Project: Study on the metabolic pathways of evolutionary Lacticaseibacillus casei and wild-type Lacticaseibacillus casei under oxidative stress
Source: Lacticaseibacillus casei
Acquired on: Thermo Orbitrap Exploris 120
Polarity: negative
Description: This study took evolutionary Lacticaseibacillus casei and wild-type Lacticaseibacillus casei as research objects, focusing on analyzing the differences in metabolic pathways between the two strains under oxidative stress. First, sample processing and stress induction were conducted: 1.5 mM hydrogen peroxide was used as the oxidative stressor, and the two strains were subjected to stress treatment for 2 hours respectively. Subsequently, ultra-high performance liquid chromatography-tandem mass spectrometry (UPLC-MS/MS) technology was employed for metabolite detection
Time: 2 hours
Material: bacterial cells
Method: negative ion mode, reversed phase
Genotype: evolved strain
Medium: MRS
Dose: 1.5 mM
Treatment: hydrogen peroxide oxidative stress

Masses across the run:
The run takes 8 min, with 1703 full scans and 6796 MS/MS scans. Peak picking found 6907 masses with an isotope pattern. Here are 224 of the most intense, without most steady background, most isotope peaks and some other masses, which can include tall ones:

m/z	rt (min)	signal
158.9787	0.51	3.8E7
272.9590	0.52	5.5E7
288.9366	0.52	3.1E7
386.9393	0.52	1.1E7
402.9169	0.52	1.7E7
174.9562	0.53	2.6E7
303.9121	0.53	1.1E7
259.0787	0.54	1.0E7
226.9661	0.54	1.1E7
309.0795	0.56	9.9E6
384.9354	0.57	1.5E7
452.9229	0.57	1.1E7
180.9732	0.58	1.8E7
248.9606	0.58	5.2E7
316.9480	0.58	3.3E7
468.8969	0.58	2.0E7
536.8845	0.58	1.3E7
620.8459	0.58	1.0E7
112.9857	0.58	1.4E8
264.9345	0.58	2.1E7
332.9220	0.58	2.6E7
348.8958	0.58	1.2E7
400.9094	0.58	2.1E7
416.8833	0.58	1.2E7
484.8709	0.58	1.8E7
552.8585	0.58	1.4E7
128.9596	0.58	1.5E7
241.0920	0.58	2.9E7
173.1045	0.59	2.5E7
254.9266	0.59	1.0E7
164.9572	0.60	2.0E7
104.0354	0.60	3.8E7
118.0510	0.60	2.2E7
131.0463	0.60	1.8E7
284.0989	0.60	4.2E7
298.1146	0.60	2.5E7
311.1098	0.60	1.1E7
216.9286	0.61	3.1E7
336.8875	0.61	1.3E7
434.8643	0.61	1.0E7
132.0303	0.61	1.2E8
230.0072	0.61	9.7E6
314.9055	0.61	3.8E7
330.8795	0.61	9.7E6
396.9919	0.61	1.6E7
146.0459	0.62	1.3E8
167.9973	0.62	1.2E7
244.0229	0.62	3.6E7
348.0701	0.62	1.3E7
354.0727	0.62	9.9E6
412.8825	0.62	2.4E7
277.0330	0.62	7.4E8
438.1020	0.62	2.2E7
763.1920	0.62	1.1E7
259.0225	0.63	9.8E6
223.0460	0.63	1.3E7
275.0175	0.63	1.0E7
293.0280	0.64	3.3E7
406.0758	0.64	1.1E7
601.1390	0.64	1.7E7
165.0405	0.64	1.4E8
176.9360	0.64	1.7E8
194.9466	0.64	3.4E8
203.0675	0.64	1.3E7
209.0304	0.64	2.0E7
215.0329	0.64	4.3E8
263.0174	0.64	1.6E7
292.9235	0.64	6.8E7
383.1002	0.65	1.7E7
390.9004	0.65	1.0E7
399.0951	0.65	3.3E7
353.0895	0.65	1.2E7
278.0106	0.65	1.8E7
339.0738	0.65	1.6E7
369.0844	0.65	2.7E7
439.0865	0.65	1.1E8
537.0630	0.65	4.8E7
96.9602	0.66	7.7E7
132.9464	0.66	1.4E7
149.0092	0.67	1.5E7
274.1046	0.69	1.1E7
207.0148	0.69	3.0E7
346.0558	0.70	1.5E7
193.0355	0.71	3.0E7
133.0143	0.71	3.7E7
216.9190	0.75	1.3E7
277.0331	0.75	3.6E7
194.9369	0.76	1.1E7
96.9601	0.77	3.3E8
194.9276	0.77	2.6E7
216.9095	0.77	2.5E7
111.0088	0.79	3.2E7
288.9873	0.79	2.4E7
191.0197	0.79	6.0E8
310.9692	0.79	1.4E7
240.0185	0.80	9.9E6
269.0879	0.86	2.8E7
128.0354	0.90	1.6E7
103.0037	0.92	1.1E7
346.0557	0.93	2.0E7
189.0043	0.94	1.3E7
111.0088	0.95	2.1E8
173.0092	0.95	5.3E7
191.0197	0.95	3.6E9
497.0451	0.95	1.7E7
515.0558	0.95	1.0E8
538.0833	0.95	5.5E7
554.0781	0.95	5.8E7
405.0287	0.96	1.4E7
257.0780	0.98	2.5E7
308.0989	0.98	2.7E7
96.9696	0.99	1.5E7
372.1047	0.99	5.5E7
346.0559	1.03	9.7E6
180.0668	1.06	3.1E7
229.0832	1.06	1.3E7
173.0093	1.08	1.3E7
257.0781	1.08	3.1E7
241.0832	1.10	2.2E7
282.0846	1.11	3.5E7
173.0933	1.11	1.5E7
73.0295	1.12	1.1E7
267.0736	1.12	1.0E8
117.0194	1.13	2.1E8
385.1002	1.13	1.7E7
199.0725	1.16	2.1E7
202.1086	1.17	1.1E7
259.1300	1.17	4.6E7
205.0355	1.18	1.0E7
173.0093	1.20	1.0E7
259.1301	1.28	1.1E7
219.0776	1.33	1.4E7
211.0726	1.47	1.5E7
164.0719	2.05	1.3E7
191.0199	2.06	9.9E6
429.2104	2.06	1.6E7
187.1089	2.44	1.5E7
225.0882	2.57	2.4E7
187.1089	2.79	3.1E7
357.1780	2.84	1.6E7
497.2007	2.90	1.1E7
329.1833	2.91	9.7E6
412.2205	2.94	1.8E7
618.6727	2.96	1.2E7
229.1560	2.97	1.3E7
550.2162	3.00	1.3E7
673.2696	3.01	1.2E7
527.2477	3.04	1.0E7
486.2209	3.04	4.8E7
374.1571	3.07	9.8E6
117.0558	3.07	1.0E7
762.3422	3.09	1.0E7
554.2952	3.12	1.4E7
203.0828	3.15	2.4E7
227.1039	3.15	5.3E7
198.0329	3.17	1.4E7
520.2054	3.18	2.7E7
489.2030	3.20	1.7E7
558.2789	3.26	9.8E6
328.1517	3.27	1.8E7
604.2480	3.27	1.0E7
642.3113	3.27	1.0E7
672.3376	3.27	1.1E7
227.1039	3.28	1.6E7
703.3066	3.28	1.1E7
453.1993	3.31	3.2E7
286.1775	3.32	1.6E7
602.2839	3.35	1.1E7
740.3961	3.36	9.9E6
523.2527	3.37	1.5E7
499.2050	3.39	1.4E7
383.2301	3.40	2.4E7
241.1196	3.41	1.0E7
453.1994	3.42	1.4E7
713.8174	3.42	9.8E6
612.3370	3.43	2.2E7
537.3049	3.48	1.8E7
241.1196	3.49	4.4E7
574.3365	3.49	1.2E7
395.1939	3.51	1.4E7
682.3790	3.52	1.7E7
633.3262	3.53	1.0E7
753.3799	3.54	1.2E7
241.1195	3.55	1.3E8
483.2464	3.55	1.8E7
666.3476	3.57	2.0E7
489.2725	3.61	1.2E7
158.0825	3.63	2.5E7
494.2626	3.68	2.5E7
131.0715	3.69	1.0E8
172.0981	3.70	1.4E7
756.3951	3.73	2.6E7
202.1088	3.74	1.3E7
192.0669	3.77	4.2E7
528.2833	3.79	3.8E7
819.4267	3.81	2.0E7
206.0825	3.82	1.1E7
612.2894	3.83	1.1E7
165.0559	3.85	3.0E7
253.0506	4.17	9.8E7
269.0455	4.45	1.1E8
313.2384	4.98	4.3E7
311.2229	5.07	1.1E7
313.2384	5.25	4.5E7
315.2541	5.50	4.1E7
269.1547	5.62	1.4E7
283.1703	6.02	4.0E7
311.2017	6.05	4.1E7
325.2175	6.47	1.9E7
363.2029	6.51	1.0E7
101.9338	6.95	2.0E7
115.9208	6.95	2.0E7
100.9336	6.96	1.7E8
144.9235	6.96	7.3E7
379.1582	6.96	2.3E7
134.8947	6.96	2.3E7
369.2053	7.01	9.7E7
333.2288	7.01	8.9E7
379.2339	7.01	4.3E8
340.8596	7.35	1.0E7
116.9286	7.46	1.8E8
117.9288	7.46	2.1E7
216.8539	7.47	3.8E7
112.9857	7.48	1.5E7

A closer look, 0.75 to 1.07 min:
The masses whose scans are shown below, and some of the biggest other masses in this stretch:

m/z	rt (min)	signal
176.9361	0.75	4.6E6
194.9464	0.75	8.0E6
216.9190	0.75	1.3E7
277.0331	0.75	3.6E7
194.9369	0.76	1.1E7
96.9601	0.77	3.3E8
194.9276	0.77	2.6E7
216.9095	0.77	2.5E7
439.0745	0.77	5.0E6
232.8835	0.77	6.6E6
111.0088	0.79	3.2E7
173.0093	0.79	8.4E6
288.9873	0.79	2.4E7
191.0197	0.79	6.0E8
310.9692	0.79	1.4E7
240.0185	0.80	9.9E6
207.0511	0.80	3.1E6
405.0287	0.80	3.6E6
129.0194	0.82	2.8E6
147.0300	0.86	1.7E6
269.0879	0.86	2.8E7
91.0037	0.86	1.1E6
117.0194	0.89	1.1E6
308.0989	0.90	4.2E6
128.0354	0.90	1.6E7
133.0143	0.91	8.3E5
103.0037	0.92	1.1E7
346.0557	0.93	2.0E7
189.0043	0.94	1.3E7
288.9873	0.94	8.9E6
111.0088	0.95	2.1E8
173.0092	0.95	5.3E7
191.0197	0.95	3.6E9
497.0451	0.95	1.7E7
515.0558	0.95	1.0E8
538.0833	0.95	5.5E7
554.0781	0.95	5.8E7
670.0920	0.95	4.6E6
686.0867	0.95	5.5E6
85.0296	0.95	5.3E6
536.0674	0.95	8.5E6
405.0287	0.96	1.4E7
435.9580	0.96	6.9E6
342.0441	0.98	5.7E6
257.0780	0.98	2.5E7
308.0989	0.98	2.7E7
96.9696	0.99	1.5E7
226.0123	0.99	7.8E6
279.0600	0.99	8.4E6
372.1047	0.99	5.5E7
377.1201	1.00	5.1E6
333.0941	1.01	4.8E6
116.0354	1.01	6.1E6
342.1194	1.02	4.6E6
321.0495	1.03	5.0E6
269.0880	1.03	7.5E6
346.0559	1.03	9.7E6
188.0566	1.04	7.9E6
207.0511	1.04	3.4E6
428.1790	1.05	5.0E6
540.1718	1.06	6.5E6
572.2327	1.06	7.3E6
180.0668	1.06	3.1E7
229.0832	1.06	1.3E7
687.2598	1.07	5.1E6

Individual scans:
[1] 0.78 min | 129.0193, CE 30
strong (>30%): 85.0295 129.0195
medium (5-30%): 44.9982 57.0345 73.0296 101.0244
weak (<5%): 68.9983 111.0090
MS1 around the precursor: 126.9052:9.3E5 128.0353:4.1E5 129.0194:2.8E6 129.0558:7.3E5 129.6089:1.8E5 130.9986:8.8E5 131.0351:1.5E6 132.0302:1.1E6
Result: The ion is C5H5O4-. Estimated probability 1.00.
Peaks:
  m/z 44.9982 CHO2-
  m/z 57.0345 C3H5O-
  m/z 73.0296 C3H5O2-
  m/z 85.0295 C4H5O2-
  m/z 101.0244 C4H5O3-
  m/z 129.0195 precursor

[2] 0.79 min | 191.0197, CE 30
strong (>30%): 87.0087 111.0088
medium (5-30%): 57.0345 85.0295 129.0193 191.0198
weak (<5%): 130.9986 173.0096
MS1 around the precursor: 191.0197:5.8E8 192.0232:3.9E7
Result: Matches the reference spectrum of Citric acid. Formula C6H8O7, ion [M-H]-, structure O=C(O)CC(O)(CC(=O)O)C(=O)O.
Peaks:
  m/z 57.0345 C3H5O-
  m/z 85.0295 C4H5O2-
  m/z 87.0087 C3H3O3-
  m/z 111.0088 C5H3O3-
  m/z 129.0193 C5H5O4-
  m/z 130.9986 C4H3O5-
  m/z 173.0096 C6H5O6-
  m/z 191.0198 precursor

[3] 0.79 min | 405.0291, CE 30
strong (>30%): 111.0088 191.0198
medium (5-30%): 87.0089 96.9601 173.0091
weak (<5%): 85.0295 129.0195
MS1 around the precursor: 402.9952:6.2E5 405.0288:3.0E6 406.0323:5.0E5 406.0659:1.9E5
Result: Appears at about the same time as scan 2, and the two masses fit one molecule, C6H8O7, as [M-H]- there and [2M+Na-2H]- here. From this scan alone: Ion C18H13O9S-; neutral C18H14O9S, RDBE 12; structure open.
Peaks:
  m/z 87.0089 C3H3O3-
  m/z 96.9601 HO4S-
  m/z 111.0088 C5H3O3-
  m/z 129.0195 C5H5O4-
  m/z 173.0091 C6H5O6-
  m/z 191.0198 C6H7O7-

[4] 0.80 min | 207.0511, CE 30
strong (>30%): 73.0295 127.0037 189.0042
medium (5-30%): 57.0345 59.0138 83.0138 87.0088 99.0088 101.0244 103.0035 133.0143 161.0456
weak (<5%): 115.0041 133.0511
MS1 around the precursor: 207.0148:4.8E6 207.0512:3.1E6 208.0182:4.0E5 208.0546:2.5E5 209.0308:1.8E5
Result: The ion is C7H11O7-. Estimated probability 1.00.
Peaks:
  m/z 57.0345 C3H5O-
  m/z 59.0138 C2H3O2-
  m/z 73.0295 C3H5O2-
  m/z 83.0138 C4H3O2-
  m/z 87.0088 C3H3O3-
  m/z 99.0088 C4H3O3-
  m/z 101.0244 C4H5O3-
  m/z 103.0035 C3H3O4-
  m/z 115.0041 C4H3O4-
  m/z 127.0037 C5H3O4-
  m/z 133.0143 C4H5O5-
  m/z 161.0456 C6H9O5-

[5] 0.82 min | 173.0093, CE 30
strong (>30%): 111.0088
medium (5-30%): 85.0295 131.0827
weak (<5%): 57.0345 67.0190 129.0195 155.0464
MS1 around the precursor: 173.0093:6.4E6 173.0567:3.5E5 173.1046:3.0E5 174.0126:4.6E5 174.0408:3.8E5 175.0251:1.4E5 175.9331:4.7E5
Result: Comes out with scan 2, and together they fit one molecule, C6H8O7, as [M-H]- there and [M-H-H2O]- here. The ion is then C6H5O6-.
Peaks:
  m/z 57.0345 C3H5O-
  m/z 67.0190 C4H3O-
  m/z 85.0295 C4H5O2-
  m/z 111.0088 C5H3O3-

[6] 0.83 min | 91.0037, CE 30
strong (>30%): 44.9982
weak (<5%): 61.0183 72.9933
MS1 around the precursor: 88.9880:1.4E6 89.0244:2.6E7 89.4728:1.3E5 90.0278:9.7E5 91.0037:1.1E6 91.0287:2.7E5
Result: The ion is C2H3O4-. Another ion of the same compound would help confirm this. Estimated probability 0.98.
Peaks:
  m/z 44.9982 CHO2-

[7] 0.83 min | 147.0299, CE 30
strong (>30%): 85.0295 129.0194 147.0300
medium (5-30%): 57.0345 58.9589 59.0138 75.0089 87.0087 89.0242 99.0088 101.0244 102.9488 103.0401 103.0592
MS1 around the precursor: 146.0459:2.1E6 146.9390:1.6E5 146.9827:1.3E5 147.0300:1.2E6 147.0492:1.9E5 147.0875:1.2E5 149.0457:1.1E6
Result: The ion is C5H7O5-. Estimated probability 1.00.
Peaks:
  m/z 57.0345 C3H5O-
  m/z 59.0138 C2H3O2-
  m/z 75.0089 C2H3O3-
  m/z 85.0295 C4H5O2-
  m/z 87.0087 C3H3O3-
  m/z 89.0242 C3H5O3-
  m/z 99.0088 C4H3O3-
  m/z 101.0244 C4H5O3-
  m/z 103.0401 C4H7O3-
  m/z 129.0194 C5H5O4-
  m/z 147.0300 precursor

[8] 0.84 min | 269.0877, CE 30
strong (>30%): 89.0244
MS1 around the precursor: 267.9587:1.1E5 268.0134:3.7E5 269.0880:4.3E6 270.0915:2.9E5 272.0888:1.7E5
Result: The ion is C9H17O9-. Estimated probability 0.99.
Peaks:
  m/z 89.0244 C3H5O3-

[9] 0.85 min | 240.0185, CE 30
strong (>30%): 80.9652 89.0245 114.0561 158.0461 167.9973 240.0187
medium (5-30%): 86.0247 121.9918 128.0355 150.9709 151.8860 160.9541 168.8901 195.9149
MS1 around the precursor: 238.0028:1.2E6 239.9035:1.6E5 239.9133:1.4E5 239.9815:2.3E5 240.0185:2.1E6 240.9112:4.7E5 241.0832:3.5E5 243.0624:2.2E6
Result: C6H10NO7S-; most likely C6H11NO7S as [M-H]-. No structure assigned. Estimated probability 0.96. Likely class: Carboxylic acids and derivatives.
Peaks:
  m/z 80.9652 HO3S-
  m/z 86.0247 C3H4NO2-
  m/z 89.0245 C3H5O3-
  m/z 114.0561 C5H8NO2-
  m/z 121.9918 C2H4NO3S-
  m/z 128.0355 C5H6NO3-
  m/z 150.9709 C3H3O5S-
  m/z 158.0461 C6H8NO4-
  m/z 160.9541 C4HO5S-
  m/z 167.9973 C3H6NO5S-
  m/z 240.0187 precursor
Ranked candidates for C6H11NO7S [M-H]-:
  0.14 CC(O)C(=O)NC(CS(=O)(=O)O)C(=O)O (in silico)
  0.07 CC(OC(=O)C(N)CS(=O)(=O)O)C(=O)O (in silico)
  0.79 other

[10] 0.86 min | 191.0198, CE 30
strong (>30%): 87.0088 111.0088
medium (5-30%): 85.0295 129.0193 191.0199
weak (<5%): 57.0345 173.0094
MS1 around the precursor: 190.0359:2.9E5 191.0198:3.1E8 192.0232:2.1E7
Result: Putatively Citric acid (C6H8O7, [M-H]-): C(=O)(O)CC(O)(CC(=O)O)C(=O)O. Compound class: Organic acids and derivatives > Carboxylic acids and derivatives.
Peaks:
  m/z 57.0345 C3H5O-
  m/z 85.0295 C4H5O2-
  m/z 87.0088 C3H3O3-
  m/z 111.0088 C5H3O3-
  m/z 129.0193 C5H5O4-
  m/z 173.0094 C6H5O6-
  m/z 191.0199 precursor

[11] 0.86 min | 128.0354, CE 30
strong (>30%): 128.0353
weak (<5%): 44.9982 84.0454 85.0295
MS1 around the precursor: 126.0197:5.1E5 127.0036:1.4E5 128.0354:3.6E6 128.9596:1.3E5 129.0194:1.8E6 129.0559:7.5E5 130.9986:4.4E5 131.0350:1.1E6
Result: The ion is C5H6NO3-. Estimated probability 1.00.
Peaks:
  m/z 44.9982 CHO2-
  m/z 84.0454 C4H6NO-
  m/z 85.0295 C4H5O2-
  m/z 128.0353 precursor

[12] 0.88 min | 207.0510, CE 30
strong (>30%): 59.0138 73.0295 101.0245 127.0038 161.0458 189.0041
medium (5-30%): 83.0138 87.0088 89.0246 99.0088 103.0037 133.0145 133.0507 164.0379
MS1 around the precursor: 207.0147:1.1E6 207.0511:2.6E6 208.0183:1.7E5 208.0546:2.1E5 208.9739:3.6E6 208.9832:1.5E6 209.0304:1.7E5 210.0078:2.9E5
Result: The ion is C7H11O7-. Estimated probability 1.00.
Peaks:
  m/z 59.0138 C2H3O2-
  m/z 73.0295 C3H5O2-
  m/z 83.0138 C4H3O2-
  m/z 87.0088 C3H3O3-
  m/z 89.0246 C3H5O3-
  m/z 99.0088 C4H3O3-
  m/z 101.0245 C4H5O3-
  m/z 103.0037 C3H3O4-
  m/z 127.0038 C5H3O4-
  m/z 133.0145 C4H5O5-
  m/z 133.0507 C5H9O4-
  m/z 161.0458 C6H9O5-

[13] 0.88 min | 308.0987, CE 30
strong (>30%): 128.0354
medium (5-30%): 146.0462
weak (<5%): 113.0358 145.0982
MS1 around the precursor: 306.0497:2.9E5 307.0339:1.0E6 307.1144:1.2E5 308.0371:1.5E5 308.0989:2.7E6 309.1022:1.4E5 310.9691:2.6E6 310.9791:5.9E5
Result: C11H18NO9-; most likely C11H19NO9 as [M-H]-. No structure assigned. Estimated probability 0.94.
Peaks:
  m/z 128.0354 C5H6NO3-
  m/z 146.0462 C5H8NO4-
Ranked candidates for C11H19NO9 [M-H]-:
  0.10 NC(CCC(=O)OC1OC(CO)C(O)C(O)C1O)C(=O)O
  0.06 NC(CCC(=O)OC(C=O)C(O)C(O)C(O)CO)C(=O)O
  0.03 NC(CCC(=O)O)C(=O)OCC(=O)C(O)C(O)C(O)CO
  0.81 other

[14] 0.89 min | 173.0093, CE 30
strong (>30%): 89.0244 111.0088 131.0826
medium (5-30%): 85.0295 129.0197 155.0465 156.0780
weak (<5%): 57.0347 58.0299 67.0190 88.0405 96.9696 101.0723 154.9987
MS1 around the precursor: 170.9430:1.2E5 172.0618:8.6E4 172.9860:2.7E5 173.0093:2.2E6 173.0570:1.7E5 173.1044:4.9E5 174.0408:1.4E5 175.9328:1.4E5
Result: Appears at about the same time as scan 2, and together they fit one molecule, C6H8O7, as [M-H]- there and [M-H-H2O]- here. So this ion is probably C6H5O6-.
Peaks:
  m/z 57.0347 C3H5O-
  m/z 85.0295 C4H5O2-
  m/z 89.0244 C3H5O3-
  m/z 111.0088 C5H3O3-
  m/z 129.0197 C5H5O4-
Ranked candidates:
  0.06 4-hydroxy-2,6-dioxooxane-4-carboxylic acid, O=C1CC(O)(C(=O)O)CC(=O)O1 as [M-H]- (in silico)
  0.06 5-oxooxolane-2,3-dicarboxylic acid, O=C1CC(C(=O)O)C(C(=O)O)O1 as [M-H]-
  0.05 3-(carboxymethyl)-4-oxooxetane-2-carboxylic acid, O=C(O)CC1C(=O)OC1C(=O)O as [M-H]-
  0.04 3,4-dihydroxyhexa-2,4-dienedioic acid, O=C(O)C=C(O)C(O)=CC(=O)O as [M-H]-
  0.04 Citric acid, O=C(O)CC(O)(CC(=O)O)C(=O)O as [M-H-H2O]-
  0.75 other

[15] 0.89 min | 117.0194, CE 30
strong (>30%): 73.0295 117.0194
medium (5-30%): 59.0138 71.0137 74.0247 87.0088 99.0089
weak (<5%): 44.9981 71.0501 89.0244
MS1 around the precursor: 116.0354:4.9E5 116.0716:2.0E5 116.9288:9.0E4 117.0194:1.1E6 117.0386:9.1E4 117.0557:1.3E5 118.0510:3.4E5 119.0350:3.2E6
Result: The ion is C4H5O4-. Estimated probability 1.00.
Peaks:
  m/z 44.9981 CHO2-
  m/z 59.0138 C2H3O2-
  m/z 71.0137 C3H3O2-
  m/z 73.0295 C3H5O2-
  m/z 87.0088 C3H3O3-
  m/z 99.0089 C4H3O3-
  m/z 117.0194 precursor

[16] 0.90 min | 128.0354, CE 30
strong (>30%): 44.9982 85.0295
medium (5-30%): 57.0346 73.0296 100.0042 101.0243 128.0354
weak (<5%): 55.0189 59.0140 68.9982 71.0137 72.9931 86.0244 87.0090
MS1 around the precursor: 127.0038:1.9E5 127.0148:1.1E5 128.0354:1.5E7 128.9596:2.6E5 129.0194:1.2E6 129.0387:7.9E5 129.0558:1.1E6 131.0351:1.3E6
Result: The ion is C5H6NO3-. Estimated probability 1.00.
Peaks:
  m/z 44.9982 CHO2-
  m/z 57.0346 C3H5O-
  m/z 68.9982 C3HO2-
  m/z 73.0296 C3H5O2-
  m/z 85.0295 C4H5O2-
  m/z 100.0042 C3H2NO3-
  m/z 101.0243 C4H5O3-
  m/z 128.0354 precursor

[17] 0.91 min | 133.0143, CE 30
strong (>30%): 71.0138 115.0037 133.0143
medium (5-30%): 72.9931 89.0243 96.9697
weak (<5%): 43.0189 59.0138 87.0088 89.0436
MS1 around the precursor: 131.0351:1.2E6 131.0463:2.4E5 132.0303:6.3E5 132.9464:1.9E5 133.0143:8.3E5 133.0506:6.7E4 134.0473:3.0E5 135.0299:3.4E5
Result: [M-H]-, C4H6O5, O=C(O)CC(O)C(=O)O, Malic acid [level 2].
Peaks:
  m/z 43.0189 C2H3O-
  m/z 59.0138 C2H3O2- acetate or sugar cross-ring ion
  m/z 71.0138 C3H3O2-
  m/z 72.9931 C2HO3-
  m/z 87.0088 C3H3O3-
  m/z 89.0243 C3H5O3-
  m/z 115.0037 C4H3O4-
  m/z 133.0143 precursor

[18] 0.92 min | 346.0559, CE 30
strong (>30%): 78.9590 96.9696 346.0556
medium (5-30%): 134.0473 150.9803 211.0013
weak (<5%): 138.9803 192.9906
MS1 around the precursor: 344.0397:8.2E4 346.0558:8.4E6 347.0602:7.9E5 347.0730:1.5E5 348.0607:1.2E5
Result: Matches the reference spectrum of adenosine 5'-monophosphate. Formula C10H14N5O7P, ion [M-H]-, structure C1(O)C(O)C(COP(=O)(O)O)OC1n1cnc2c(N)ncnc21. The isomer 3'-AMP (Nc1ncnc2c1ncn2C1OC(CO)C(OP(=O)(O)O)C1O) fits about as well.
Peaks:
  m/z 78.9590 O3P-
  m/z 96.9696 H2O4P-
  m/z 134.0473 C5H4N5-
  m/z 138.9803 C2H4O5P-
  m/z 150.9803 C3H4O5P-
  m/z 192.9906 C5H6O6P-
  m/z 211.0013 C5H8O7P-
  m/z 346.0556 precursor

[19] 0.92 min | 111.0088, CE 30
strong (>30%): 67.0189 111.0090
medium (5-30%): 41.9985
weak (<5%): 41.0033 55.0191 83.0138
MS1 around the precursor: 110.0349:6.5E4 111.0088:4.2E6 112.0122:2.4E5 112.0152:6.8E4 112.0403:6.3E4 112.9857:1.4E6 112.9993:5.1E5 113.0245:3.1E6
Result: The ion is C5H3O3-. Estimated probability 1.00.
Peaks:
  m/z 67.0189 C4H3O-
  m/z 83.0138 C4H3O2-
  m/z 111.0090 precursor

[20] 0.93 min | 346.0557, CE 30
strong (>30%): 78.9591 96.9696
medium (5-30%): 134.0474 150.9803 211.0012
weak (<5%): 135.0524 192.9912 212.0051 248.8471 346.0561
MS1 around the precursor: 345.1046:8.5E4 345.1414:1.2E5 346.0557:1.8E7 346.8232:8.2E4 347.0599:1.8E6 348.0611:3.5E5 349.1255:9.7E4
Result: [M-H]-, C10H14N5O7P, Nc1ncnc2c1ncn2C1OC(COP(=O)(O)O)C(O)C1O, adenosine 5'-monophosphate [level 2] Alternative with the same formula: 2'-Deoxyguanosine 5'-monophosphate (Nc1nc(=O)c2ncn(C3CC(O)C(COP(=O)(O)O)O3)c2[nH]1).
Peaks:
  m/z 78.9591 O3P-
  m/z 96.9696 H2O4P-
  m/z 134.0474 C5H4N5-
  m/z 150.9803 C3H4O5P-
  m/z 211.0012 C5H8O7P-
  m/z 346.0561 precursor

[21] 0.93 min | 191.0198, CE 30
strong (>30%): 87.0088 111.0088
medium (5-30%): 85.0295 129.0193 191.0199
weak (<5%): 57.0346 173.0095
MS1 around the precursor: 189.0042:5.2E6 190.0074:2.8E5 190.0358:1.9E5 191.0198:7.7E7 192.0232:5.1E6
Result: [M-H]-, C6H8O7, O=C(O)CC(O)(CC(=O)O)C(=O)O, Citric acid [level 2]. Compound class: Organic acids and derivatives > Carboxylic acids and derivatives.
Peaks:
  m/z 57.0346 C3H5O-
  m/z 85.0295 C4H5O2-
  m/z 87.0088 C3H3O3-
  m/z 111.0088 C5H3O3-
  m/z 129.0193 C5H5O4-
  m/z 173.0095 C6H5O6-
  m/z 191.0199 precursor

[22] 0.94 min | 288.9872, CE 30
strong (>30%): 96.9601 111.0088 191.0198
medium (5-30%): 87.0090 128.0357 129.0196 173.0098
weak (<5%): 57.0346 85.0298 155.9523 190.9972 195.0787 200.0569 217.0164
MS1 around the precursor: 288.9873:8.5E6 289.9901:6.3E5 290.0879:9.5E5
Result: The ion is C6H9O11S-. Estimated probability 0.98.
Peaks:
  m/z 87.0090 C3H3O3-
  m/z 96.9601 HO4S-
  m/z 111.0088 C5H3O3-
  m/z 129.0196 C5H5O4-
  m/z 191.0198 C6H7O7-

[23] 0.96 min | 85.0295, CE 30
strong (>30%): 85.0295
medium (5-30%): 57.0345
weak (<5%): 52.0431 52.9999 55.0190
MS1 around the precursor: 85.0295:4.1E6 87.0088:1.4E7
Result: Elutes with scan 21, whose fragments include this mass, so it may be a piece formed before the scan. Without that clue: C4H5O2-; most likely C4H6O2 as [M-H]-. No structure assigned. Estimated probability 0.98.
Peaks:
  m/z 55.0190 C3H3O-
  m/z 57.0345 C3H5O-
  m/z 85.0295 precursor
Ranked candidates for C4H6O2 [M-H]-:
  0.22 Methacrylic acid, C=C(C)C(=O)O
  0.12 5-oxabicyclo[2.1.0]pentan-1-ol, OC12CCC1O2
  0.07 Cyclopropane carboxylic acid, O=C(O)C1CC1
  0.59 other

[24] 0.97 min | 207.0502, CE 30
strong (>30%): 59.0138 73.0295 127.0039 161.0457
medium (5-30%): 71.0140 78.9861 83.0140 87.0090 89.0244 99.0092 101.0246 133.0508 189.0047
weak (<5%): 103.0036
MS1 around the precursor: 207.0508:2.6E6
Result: The ion is C7H11O7-. Estimated probability 1.00.
Peaks:
  m/z 59.0138 C2H3O2-
  m/z 71.0140 C3H3O2-
  m/z 73.0295 C3H5O2-
  m/z 83.0140 C4H3O2-
  m/z 87.0090 C3H3O3-
  m/z 89.0244 C3H5O3-
  m/z 99.0092 C4H3O3-
  m/z 101.0246 C4H5O3-
  m/z 103.0036 C3H3O4-
  m/z 127.0039 C5H3O4-
  m/z 133.0508 C5H9O4-
  m/z 161.0457 C6H9O5-

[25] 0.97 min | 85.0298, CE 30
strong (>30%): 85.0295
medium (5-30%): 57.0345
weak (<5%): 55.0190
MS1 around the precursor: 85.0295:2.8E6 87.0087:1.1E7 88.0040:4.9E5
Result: Comes out with scan 21, which has this ion among its fragments, so it may be a piece formed before the scan. Going by this scan only: C4H5O2-; most likely C4H6O2 as [M-H]-. No structure assigned. Estimated probability 0.99.
Peaks:
  m/z 55.0190 C3H3O-
  m/z 57.0345 C3H5O-
  m/z 85.0295 precursor
Ranked candidates for C4H6O2 [M-H]-:
  0.33 Methacrylic acid, C=C(C)C(=O)O
  0.14 Crotonic acid, CC=CC(=O)O
  0.53 other

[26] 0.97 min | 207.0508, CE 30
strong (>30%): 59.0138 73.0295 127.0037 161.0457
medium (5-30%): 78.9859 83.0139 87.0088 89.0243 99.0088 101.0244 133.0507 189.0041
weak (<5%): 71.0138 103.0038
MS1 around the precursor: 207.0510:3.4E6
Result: The ion is C7H11O7-. Estimated probability 1.00.
Peaks:
  m/z 59.0138 C2H3O2-
  m/z 71.0138 C3H3O2-
  m/z 73.0295 C3H5O2-
  m/z 83.0139 C4H3O2-
  m/z 87.0088 C3H3O3-
  m/z 89.0243 C3H5O3-
  m/z 99.0088 C4H3O3-
  m/z 101.0244 C4H5O3-
  m/z 103.0038 C3H3O4-
  m/z 127.0037 C5H3O4-
  m/z 133.0507 C5H9O4-
  m/z 161.0457 C6H9O5-

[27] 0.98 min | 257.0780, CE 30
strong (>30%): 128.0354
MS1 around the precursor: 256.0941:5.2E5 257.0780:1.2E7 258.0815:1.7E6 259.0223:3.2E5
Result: The ion is C10H13N2O6-. Estimated probability 0.99.
Peaks:
  m/z 128.0354 C5H6NO3-

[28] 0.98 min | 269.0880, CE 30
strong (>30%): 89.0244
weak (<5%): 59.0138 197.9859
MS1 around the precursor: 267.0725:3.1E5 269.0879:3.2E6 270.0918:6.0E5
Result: The ion is C9H17O9-. Estimated probability 0.99.
Peaks:
  m/z 89.0244 C3H5O3-

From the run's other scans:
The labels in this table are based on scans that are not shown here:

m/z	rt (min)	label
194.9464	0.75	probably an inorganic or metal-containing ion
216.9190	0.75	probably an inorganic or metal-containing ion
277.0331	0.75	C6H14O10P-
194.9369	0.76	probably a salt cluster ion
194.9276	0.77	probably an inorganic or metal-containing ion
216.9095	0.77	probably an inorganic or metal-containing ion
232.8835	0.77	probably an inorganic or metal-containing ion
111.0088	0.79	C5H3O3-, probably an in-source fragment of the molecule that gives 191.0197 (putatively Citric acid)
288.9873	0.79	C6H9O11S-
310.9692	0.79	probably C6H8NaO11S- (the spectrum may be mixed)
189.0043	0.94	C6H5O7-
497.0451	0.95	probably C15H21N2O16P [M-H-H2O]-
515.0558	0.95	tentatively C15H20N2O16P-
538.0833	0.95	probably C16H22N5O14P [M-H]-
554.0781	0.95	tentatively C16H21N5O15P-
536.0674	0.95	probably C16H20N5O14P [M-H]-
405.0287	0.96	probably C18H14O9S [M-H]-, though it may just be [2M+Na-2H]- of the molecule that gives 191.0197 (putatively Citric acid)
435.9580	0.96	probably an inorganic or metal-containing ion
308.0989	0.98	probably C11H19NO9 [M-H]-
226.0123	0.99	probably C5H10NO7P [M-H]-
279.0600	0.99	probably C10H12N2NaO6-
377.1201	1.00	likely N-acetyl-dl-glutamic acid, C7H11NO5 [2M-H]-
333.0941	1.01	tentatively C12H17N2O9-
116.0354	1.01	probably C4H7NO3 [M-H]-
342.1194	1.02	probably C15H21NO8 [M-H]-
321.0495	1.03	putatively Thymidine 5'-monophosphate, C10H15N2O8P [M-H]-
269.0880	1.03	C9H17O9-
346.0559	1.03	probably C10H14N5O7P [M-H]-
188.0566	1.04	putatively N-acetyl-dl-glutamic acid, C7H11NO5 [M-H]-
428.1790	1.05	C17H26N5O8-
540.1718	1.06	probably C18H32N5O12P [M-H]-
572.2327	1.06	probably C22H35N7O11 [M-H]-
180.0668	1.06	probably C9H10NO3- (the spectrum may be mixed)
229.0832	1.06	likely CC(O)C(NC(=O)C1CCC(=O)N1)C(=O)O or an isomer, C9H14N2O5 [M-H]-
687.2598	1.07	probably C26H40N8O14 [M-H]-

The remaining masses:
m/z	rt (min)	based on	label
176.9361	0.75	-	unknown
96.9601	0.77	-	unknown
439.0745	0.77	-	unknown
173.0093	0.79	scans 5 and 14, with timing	probably [M-H-H2O]- of the molecule that gives 191.0197 (putatively Citric acid)
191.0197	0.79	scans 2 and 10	putatively Citric acid, C6H8O7 [M-H]-
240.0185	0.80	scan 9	probably C6H11NO7S [M-H]-
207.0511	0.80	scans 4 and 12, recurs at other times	C7H11O7- (perhaps background, or a peak's tail)
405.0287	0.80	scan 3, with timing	C18H13O9S-, though it may just be [2M+Na-2H]- of the molecule that gives 191.0197 (putatively Citric acid)
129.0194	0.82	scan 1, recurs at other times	C5H5O4- (perhaps background, or a peak's tail)
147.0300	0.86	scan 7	C5H7O5-
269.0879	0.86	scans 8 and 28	C9H17O9-
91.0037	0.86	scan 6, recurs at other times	probably C2H3O4- (perhaps background, or a peak's tail)
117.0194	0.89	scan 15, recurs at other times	C4H5O4- (perhaps background, or a peak's tail)
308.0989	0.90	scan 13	probably C11H19NO9 [M-H]-
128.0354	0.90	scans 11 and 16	C5H6NO3-
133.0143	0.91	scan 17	putatively Malic acid, C4H6O5 [M-H]-
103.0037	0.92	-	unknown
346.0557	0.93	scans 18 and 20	putatively adenosine 5'-monophosphate or an isomer, C10H14N5O7P [M-H]-
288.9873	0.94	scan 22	C6H9O11S-
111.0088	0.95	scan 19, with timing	C5H3O3-, probably an in-source fragment of the molecule that gives 191.0197 (putatively Citric acid)
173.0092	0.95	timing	probably [M-H-H2O]- of the molecule that gives 191.0197 (putatively Citric acid)
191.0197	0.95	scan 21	putatively Citric acid, C6H8O7 [M-H]-
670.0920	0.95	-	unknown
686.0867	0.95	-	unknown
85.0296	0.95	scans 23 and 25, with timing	C4H5O2-, probably an in-source fragment of the molecule that gives 191.0197 (putatively Citric acid)
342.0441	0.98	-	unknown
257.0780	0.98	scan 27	C10H13N2O6-
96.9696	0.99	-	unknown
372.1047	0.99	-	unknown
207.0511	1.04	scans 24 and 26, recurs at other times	C7H11O7- (perhaps background, or a peak's tail)

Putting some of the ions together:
- At 0.79 min, 3 masses probably come from one molecule, putatively Citric acid (C6H8O7): 191.0197 [M-H]-, 173.0093 [M-H-H2O]- and 111.0088 fragment.
- At 0.95 min, 4 masses probably come from one molecule, putatively Citric acid (C6H8O7): 191.0197 [M-H]-, 173.0092 [M-H-H2O]-, 85.0296 fragment and 111.0088 fragment.